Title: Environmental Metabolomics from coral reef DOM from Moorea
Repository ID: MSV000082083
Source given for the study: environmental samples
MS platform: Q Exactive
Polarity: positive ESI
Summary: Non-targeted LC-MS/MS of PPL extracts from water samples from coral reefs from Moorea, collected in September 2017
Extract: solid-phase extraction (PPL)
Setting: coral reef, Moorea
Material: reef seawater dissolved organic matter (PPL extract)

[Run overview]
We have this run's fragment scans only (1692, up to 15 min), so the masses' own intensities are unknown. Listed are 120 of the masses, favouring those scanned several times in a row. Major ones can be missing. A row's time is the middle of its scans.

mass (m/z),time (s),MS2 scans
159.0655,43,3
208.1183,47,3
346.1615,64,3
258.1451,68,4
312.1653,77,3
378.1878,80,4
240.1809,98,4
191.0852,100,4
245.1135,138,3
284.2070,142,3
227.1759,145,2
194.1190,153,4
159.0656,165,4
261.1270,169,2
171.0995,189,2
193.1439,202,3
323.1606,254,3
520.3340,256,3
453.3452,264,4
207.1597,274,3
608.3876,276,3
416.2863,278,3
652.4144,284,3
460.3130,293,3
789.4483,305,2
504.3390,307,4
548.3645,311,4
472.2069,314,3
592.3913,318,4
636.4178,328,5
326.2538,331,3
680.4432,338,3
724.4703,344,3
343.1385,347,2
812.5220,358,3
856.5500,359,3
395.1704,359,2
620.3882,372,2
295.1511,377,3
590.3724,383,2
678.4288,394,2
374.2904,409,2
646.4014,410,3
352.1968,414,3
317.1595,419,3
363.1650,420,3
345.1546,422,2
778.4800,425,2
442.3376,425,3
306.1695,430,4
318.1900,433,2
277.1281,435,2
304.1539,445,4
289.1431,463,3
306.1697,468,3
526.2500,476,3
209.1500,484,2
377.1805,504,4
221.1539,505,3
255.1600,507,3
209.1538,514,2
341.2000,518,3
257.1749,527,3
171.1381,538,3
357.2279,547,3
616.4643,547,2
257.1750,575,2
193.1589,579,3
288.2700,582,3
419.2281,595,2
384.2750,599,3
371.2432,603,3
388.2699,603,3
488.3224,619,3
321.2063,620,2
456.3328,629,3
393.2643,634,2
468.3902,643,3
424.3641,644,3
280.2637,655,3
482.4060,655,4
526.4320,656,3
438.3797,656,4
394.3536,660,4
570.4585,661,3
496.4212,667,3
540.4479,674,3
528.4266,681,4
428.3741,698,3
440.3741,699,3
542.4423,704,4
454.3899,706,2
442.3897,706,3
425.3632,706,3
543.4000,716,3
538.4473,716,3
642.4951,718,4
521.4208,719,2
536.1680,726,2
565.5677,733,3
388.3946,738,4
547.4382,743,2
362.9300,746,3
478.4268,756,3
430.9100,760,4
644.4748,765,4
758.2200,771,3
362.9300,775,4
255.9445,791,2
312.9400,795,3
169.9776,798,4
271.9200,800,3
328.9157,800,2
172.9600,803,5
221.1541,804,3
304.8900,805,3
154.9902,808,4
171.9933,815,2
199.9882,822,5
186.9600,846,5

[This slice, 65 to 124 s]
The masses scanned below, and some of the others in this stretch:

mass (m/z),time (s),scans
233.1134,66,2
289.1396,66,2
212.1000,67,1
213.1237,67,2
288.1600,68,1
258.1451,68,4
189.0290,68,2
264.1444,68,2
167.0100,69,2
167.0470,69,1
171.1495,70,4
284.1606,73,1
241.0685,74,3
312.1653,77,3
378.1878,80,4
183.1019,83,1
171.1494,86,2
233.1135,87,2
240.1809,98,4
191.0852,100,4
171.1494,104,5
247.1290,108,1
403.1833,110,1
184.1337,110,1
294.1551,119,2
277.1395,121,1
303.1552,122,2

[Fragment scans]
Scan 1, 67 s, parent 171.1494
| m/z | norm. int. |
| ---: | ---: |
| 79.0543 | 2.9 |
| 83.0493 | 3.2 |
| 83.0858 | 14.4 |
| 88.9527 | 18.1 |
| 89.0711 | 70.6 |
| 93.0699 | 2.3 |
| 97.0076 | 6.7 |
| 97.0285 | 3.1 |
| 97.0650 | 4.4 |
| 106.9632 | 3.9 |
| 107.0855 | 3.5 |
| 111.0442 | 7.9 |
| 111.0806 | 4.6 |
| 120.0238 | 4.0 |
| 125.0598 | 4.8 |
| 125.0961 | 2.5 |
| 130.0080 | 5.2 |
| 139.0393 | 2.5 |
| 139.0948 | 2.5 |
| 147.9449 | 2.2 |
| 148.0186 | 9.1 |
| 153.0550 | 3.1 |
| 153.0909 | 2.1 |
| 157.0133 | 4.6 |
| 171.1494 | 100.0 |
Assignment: C9H19N2O+; most likely C9H18N2O as [M+H]+. No structure assigned.
Peak assignments:
79.0543 C6H7+
83.0493 C5H7O+
83.0858 C6H11+
89.0711 C3H9N2O+
97.0650 C6H9O+
107.0855 C8H11+
111.0806 C7H11O+
171.1494 C9H19N2O+ precursor

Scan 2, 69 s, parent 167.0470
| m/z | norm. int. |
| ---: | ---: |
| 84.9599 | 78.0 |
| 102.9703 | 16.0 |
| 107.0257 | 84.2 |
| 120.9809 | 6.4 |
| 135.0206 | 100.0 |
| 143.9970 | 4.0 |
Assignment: Mass differences fit CH4O to 135.0206, C2H4O2 to 107.0257. No confident formula. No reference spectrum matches.

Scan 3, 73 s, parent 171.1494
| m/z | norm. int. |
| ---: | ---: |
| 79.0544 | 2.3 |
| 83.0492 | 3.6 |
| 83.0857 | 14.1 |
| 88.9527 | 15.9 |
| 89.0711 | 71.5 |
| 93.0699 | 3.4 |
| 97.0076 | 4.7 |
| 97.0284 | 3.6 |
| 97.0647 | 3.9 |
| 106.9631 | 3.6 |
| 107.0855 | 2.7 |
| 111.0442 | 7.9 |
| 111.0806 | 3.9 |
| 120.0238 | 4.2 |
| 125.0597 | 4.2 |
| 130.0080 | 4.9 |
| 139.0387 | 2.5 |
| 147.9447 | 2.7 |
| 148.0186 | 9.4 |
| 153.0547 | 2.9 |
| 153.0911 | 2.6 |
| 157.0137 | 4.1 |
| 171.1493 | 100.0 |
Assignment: C9H19N2O+; most likely C9H18N2O as [M+H]+. No structure assigned.
Peak assignments:
83.0492 C5H7O+
83.0857 C6H11+
89.0711 C3H9N2O+
93.0699 C7H9+
97.0647 C6H9O+
111.0806 C7H11O+
171.1493 C9H19N2O+ precursor

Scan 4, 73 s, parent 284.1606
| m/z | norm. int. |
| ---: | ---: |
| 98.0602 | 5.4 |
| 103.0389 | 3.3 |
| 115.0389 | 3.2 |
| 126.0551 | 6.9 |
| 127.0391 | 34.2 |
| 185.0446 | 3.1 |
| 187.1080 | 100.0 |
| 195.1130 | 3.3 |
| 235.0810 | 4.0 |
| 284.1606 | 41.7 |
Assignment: C13H22N3O4+; most likely C13H21N3O4 as [M+H]+. No structure assigned.
Peak assignments:
98.0602 C5H8NO+
126.0551 C6H8NO2+
127.0391 C6H7O3+
187.1080 C8H15N2O3+
284.1606 C13H22N3O4+ precursor
Ranked candidates for C13H21N3O4 [M+H]+:
Pro-Pro-Ala, CC(NC(=O)C1CCCN1C(=O)C1CCCN1)C(=O)O, p=0.48
none of these, p=0.52

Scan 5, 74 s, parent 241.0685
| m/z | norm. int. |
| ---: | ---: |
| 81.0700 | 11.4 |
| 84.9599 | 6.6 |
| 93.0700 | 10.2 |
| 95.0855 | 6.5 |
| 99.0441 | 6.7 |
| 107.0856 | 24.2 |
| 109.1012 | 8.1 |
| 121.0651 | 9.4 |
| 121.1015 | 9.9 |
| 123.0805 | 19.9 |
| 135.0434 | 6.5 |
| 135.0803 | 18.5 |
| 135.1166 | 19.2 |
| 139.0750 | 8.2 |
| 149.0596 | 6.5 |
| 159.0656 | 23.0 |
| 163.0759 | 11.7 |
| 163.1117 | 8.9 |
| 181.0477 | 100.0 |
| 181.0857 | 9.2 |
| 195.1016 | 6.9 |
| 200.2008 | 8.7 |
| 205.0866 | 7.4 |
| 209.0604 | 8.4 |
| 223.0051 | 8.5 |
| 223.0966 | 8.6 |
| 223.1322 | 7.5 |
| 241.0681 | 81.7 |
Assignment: Ion formula C9H14NaO6+; adduct and structure open.
Peak assignments:
81.0700 C6H9+
93.0700 C7H9+
95.0855 C7H11+
99.0441 C5H7O2+
121.0651 C8H9O+
123.0805 C8H11O+
135.0434 C8H7O2+
139.0750 C8H11O2+
149.0596 C9H9O2+
159.0656 C7H11O4+
181.0477 C7H10NaO4+
241.0681 C9H14NaO6+ precursor
Ranked candidates for C9H14O6 [M+Na]+:
triacetin, CC(=O)OCC(COC(C)=O)OC(C)=O, p=0.24
3-acetyloxy-2-(acetyloxymethyl)-2-methylpropanoic acid, CC(=O)OCC(C)(COC(C)=O)C(=O)O, p=0.08
none of these, p=0.68

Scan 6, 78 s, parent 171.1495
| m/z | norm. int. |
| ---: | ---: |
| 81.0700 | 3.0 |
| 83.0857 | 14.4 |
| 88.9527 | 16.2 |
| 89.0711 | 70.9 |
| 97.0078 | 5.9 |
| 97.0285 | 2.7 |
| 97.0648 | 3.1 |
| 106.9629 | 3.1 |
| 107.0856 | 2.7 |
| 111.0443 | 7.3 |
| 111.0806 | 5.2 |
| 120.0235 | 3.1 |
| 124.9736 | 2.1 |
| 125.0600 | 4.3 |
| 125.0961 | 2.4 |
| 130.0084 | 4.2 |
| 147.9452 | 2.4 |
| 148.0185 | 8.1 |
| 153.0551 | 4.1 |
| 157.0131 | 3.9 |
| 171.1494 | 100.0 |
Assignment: C9H19N2O+; most likely C9H18N2O as [M+H]+. No structure assigned.
Peak assignments:
81.0700 C6H9+
83.0857 C6H11+
89.0711 C3H9N2O+
97.0648 C6H9O+
111.0806 C7H11O+
171.1494 C9H19N2O+ precursor

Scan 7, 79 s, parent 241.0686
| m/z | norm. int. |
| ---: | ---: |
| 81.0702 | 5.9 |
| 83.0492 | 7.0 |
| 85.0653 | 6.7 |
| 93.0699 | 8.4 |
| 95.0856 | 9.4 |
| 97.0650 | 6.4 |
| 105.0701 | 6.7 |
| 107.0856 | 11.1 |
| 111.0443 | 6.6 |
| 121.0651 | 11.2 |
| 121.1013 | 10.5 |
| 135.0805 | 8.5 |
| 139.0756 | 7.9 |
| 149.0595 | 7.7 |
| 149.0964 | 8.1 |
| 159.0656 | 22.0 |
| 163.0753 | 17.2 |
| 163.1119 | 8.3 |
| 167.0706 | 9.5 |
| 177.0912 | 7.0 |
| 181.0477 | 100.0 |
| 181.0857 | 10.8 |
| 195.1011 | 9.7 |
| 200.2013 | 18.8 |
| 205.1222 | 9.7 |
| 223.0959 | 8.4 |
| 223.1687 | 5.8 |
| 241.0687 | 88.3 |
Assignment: Ion formula C9H14NaO6+; adduct and structure open.
Peak assignments:
81.0702 C6H9+
83.0492 C5H7O+
85.0653 C5H9O+
93.0699 C7H9+
95.0856 C7H11+
97.0650 C6H9O+
105.0701 C8H9+
111.0443 C6H7O2+
121.0651 C8H9O+
139.0756 C8H11O2+
149.0595 C9H9O2+
159.0656 C7H11O4+
167.0706 C9H11O3+
181.0477 C7H10NaO4+
241.0687 C9H14NaO6+ precursor
Ranked candidates for C9H14O6 [M+Na]+:
triacetin, CC(=O)OCC(COC(C)=O)OC(C)=O, p=0.24
3,3-diacetyloxypropyl acetate, CC(=O)OCCC(OC(C)=O)OC(C)=O, p=0.03
none of these, p=0.73

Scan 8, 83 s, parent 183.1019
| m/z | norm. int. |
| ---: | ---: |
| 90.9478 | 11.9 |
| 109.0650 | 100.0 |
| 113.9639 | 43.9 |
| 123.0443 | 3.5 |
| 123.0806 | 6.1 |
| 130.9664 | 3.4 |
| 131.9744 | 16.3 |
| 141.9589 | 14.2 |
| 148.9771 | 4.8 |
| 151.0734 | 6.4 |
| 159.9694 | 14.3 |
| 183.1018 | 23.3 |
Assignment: Ion formula C10H15O3+; adduct and structure open.

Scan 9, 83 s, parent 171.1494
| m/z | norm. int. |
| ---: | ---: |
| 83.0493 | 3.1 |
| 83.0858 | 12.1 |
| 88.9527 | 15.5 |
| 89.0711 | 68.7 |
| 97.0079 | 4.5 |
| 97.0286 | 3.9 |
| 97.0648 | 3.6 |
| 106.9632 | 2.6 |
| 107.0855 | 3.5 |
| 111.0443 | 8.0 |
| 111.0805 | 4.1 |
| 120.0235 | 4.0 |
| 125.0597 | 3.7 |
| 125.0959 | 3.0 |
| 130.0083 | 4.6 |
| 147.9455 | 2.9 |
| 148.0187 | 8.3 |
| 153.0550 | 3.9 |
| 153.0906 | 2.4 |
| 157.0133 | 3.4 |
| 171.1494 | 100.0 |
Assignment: C9H19N2O+; most likely C9H18N2O as [M+H]+. No structure assigned.
Peak assignments:
83.0493 C5H7O+
83.0858 C6H11+
89.0711 C3H9N2O+
97.0648 C6H9O+
107.0855 C8H11+
111.0805 C7H11O+
125.0959 C8H13O+
171.1494 C9H19N2O+ precursor

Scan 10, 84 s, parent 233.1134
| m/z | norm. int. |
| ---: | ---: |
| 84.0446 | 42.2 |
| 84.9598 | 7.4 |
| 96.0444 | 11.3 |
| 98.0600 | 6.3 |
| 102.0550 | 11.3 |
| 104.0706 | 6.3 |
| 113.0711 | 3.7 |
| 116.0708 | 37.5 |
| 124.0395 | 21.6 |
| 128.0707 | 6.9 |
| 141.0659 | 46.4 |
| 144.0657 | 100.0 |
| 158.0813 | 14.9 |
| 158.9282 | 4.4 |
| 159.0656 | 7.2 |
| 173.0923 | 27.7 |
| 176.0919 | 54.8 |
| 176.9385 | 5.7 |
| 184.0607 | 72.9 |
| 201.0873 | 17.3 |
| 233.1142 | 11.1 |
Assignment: C9H17N2O5+; most likely C9H16N2O5 as [M+H]+. No structure assigned. Class: Carboxylic acids and derivatives.
Peak assignments:
84.0446 C4H6NO+
96.0444 C5H6NO+
98.0600 C5H8NO+
102.0550 C4H8NO2+
104.0706 C4H10NO2+
116.0708 C5H10NO2+
124.0395 C6H6NO2+
128.0707 C6H10NO2+
141.0659 C6H9N2O2+
144.0657 C6H10NO3+
158.0813 C7H12NO3+
159.0656 C7H11O4+
173.0923 C7H13N2O3+
176.0919 C7H14NO4+
184.0607 C8H10NO4+
201.0873 C8H13N2O4+
233.1142 C9H17N2O5+ precursor

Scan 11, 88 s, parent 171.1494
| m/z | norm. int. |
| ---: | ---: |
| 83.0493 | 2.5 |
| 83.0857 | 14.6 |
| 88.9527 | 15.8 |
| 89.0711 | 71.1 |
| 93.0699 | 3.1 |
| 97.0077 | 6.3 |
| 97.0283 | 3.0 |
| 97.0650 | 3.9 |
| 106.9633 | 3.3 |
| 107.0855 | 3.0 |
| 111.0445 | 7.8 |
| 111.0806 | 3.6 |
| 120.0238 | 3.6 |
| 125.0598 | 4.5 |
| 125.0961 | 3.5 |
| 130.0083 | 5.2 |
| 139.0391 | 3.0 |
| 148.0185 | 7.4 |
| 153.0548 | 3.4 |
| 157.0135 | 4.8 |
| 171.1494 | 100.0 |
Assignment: C9H19N2O+; most likely C9H18N2O as [M+H]+. No structure assigned.
Peak assignments:
83.0857 C6H11+
89.0711 C3H9N2O+
93.0699 C7H9+
97.0650 C6H9O+
107.0855 C8H11+
111.0806 C7H11O+
125.0961 C8H13O+
171.1494 C9H19N2O+ precursor

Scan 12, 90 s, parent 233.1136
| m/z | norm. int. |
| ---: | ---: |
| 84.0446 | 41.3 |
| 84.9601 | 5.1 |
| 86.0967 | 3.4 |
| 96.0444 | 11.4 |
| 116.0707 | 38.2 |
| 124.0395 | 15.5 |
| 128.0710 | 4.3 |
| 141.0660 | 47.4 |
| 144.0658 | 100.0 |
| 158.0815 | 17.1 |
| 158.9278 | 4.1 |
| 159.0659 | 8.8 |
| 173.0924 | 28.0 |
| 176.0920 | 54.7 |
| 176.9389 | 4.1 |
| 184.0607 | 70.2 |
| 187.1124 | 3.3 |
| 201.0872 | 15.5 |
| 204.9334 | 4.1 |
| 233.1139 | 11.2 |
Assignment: C9H17N2O5+; most likely C9H16N2O5 as [M+H]+. No structure assigned. Class: Carboxylic acids and derivatives.
Peak assignments:
84.0446 C4H6NO+
96.0444 C5H6NO+
116.0707 C5H10NO2+
124.0395 C6H6NO2+
128.0710 C6H10NO2+
141.0660 C6H9N2O2+
144.0658 C6H10NO3+
158.0815 C7H12NO3+
159.0659 C7H11O4+
173.0924 C7H13N2O3+
176.0920 C7H14NO4+
184.0607 C8H10NO4+
201.0872 C8H13N2O4+
233.1139 C9H17N2O5+ precursor

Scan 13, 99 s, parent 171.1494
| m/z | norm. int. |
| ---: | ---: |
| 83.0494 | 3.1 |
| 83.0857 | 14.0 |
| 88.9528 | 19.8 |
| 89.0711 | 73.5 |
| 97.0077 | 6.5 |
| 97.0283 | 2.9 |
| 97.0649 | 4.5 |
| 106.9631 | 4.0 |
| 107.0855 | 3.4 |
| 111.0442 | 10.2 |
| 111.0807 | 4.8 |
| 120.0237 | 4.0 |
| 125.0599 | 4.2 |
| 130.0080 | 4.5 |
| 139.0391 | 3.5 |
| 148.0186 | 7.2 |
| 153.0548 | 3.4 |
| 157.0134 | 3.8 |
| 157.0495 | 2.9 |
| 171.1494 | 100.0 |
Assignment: C9H19N2O+; most likely C9H18N2O as [M+H]+. No structure assigned.
Peak assignments:
83.0494 C5H7O+
83.0857 C6H11+
89.0711 C3H9N2O+
97.0649 C6H9O+
107.0855 C8H11+
111.0807 C7H11O+
171.1494 C9H19N2O+ precursor

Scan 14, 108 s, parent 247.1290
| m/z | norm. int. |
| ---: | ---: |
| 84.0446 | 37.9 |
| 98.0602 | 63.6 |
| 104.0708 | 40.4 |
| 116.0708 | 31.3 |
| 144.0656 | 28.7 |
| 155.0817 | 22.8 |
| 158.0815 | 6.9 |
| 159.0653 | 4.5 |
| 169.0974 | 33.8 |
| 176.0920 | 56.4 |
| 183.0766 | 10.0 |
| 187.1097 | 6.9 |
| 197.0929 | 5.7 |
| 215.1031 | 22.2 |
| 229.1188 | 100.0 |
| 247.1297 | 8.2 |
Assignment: C10H19N2O5+; most likely C10H18N2O5 as [M+H]+. No structure assigned. Class: Carboxylic acids and derivatives.
Peak assignments:
84.0446 C4H6NO+
98.0602 C5H8NO+
104.0708 C4H10NO2+
116.0708 C5H10NO2+
144.0656 C6H10NO3+
155.0817 C7H11N2O2+
158.0815 C7H12NO3+
159.0653 C7H11O4+
169.0974 C8H13N2O2+
176.0920 C7H14NO4+
183.0766 C8H11N2O3+
197.0929 C9H13N2O3+
215.1031 C9H15N2O4+
229.1188 C10H17N2O4+
247.1297 C10H19N2O5+ precursor

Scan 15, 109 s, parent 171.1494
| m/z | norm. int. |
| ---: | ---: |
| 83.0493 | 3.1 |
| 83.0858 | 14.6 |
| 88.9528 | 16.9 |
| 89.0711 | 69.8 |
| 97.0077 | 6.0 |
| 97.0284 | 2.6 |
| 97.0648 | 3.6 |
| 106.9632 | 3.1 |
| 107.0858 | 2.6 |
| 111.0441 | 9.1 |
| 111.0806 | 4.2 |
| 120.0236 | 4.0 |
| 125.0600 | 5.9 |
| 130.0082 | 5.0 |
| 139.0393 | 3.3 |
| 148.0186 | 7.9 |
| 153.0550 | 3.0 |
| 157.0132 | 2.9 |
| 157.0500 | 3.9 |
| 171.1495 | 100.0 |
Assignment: C9H19N2O+; most likely C9H18N2O as [M+H]+. No structure assigned.
Peak assignments:
83.0493 C5H7O+
83.0858 C6H11+
89.0711 C3H9N2O+
97.0648 C6H9O+
111.0806 C7H11O+
171.1495 C9H19N2O+ precursor

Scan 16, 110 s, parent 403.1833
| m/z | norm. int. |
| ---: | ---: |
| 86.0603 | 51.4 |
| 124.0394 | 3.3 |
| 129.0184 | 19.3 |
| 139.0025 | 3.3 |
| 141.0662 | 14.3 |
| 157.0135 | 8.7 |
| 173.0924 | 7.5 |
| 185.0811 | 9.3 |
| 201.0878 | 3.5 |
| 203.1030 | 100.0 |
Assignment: C16H27N4O8+; most likely C16H26N4O8 as [M+H]+. No structure assigned. Class: Carboxylic acids and derivatives.
Peak assignments:
86.0603 C4H8NO+
129.0184 C5H5O4+
141.0662 C6H9N2O2+
157.0135 C6H5O5+
173.0924 C7H13N2O3+
185.0811 C9H13O4+
203.1030 C8H15N2O4+

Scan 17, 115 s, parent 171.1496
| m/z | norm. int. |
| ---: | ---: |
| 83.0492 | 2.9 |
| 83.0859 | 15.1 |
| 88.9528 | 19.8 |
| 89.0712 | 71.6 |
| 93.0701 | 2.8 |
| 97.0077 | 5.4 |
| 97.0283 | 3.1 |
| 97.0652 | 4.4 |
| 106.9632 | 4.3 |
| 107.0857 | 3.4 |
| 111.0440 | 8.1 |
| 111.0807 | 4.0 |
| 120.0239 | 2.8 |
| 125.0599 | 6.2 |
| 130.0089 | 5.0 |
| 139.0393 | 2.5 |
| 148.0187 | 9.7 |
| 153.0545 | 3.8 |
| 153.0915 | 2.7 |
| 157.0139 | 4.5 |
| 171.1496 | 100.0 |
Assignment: C9H19N2O+; most likely C9H18N2O as [M+H]+. No structure assigned.
Peak assignments:
83.0492 C5H7O+
83.0859 C6H11+
89.0712 C3H9N2O+
97.0652 C6H9O+
107.0857 C8H11+
111.0807 C7H11O+
171.1496 C9H19N2O+ precursor

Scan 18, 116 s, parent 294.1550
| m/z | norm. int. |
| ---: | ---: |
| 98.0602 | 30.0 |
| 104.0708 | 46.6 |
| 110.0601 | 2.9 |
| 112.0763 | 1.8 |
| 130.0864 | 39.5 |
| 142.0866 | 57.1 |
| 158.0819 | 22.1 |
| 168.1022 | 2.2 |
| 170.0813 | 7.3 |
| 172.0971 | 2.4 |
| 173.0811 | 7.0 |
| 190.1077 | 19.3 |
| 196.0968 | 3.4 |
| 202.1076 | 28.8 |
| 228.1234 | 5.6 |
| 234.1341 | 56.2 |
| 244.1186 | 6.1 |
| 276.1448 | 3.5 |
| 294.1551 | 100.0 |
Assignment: Ion formula C12H24NO7+; adduct and structure open. Class: Carboxylic acids and derivatives.
Peak assignments:
98.0602 C5H8NO+
104.0708 C4H10NO2+
110.0601 C6H8NO+
130.0864 C6H12NO2+
142.0866 C7H12NO2+
158.0819 C7H12NO3+
172.0971 C8H14NO3+
173.0811 C8H13O4+
190.1077 C8H16NO4+
196.0968 C10H14NO3+
202.1076 C9H16NO4+
228.1234 C11H18NO4+
234.1341 C10H20NO5+
244.1186 C11H18NO5+
276.1448 C12H22NO6+
294.1551 C12H24NO7+ precursor

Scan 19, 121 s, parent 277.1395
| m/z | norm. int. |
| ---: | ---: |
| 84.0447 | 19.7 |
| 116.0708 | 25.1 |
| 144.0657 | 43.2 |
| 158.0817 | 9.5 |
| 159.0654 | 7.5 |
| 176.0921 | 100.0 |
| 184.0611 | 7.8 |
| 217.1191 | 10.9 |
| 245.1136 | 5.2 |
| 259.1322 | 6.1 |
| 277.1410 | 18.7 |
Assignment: C11H21N2O6+; most likely C11H20N2O6 as [M+H]+. No structure assigned. Class: Carboxylic acids and derivatives.
Peak assignments:
84.0447 C4H6NO+
116.0708 C5H10NO2+
144.0657 C6H10NO3+
158.0817 C7H12NO3+
159.0654 C7H11O4+
176.0921 C7H14NO4+
184.0611 C8H10NO4+
217.1191 C9H17N2O4+
245.1136 C10H17N2O5+
277.1410 C11H21N2O6+ precursor
Ranked candidates for C11H20N2O6 [M+H]+:
COC(=O)CCC(NC(=O)C(N)C(C)O)C(=O)OC (in silico), p=0.13
none of these, p=0.87

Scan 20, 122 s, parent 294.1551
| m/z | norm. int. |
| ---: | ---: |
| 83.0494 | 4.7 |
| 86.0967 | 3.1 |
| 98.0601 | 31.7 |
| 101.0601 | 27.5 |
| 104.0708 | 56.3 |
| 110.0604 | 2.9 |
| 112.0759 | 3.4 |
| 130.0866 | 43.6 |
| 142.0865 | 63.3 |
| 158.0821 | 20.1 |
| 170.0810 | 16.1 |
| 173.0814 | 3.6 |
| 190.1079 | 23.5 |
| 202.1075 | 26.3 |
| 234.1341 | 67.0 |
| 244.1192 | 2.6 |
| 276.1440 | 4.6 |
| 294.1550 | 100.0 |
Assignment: C12H24NO7+; most likely C12H23NO7 as [M+H]+. No structure assigned. Class: Carboxylic acids and derivatives.
Peak assignments:
83.0494 C5H7O+
86.0967 C5H12N+
98.0601 C5H8NO+
101.0601 C5H9O2+
104.0708 C4H10NO2+
110.0604 C6H8NO+
112.0759 C6H10NO+
130.0866 C6H12NO2+
142.0865 C7H12NO2+
158.0821 C7H12NO3+
173.0814 C8H13O4+
190.1079 C8H16NO4+
202.1075 C9H16NO4+
234.1341 C10H20NO5+
276.1440 C12H22NO6+
294.1550 C12H24NO7+ precursor

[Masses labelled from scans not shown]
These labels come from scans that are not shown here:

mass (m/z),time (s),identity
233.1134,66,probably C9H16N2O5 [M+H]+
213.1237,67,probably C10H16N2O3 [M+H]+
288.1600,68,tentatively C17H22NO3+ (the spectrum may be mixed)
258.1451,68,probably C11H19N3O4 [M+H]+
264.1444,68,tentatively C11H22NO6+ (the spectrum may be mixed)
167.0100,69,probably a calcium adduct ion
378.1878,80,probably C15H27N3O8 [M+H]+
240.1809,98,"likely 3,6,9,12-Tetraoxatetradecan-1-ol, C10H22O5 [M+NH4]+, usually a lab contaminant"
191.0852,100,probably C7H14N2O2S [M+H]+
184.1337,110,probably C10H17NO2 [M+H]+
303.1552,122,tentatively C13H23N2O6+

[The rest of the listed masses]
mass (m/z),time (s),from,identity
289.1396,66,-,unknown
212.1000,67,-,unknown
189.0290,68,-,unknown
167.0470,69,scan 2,unknown
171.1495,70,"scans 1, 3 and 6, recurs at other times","probably C9H18N2O [M+H]+ (perhaps background, or a peak's tail)"
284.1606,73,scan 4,probably C13H21N3O4 [M+H]+
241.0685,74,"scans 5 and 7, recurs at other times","C9H14NaO6+ (perhaps background, or a peak's tail)"
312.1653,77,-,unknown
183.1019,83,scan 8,probably C10H15O3+
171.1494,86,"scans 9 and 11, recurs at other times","probably C9H18N2O [M+H]+ (perhaps background, or a peak's tail)"
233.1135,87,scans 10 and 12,probably C9H16N2O5 [M+H]+
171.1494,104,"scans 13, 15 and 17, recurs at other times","probably C9H18N2O [M+H]+ (perhaps background, or a peak's tail)"
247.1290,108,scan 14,probably C10H18N2O5 [M+H]+
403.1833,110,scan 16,probably C16H26N4O8 [M+H]+
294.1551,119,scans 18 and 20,probably C12H23NO7 [M+H]+
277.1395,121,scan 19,probably C11H20N2O6 [M+H]+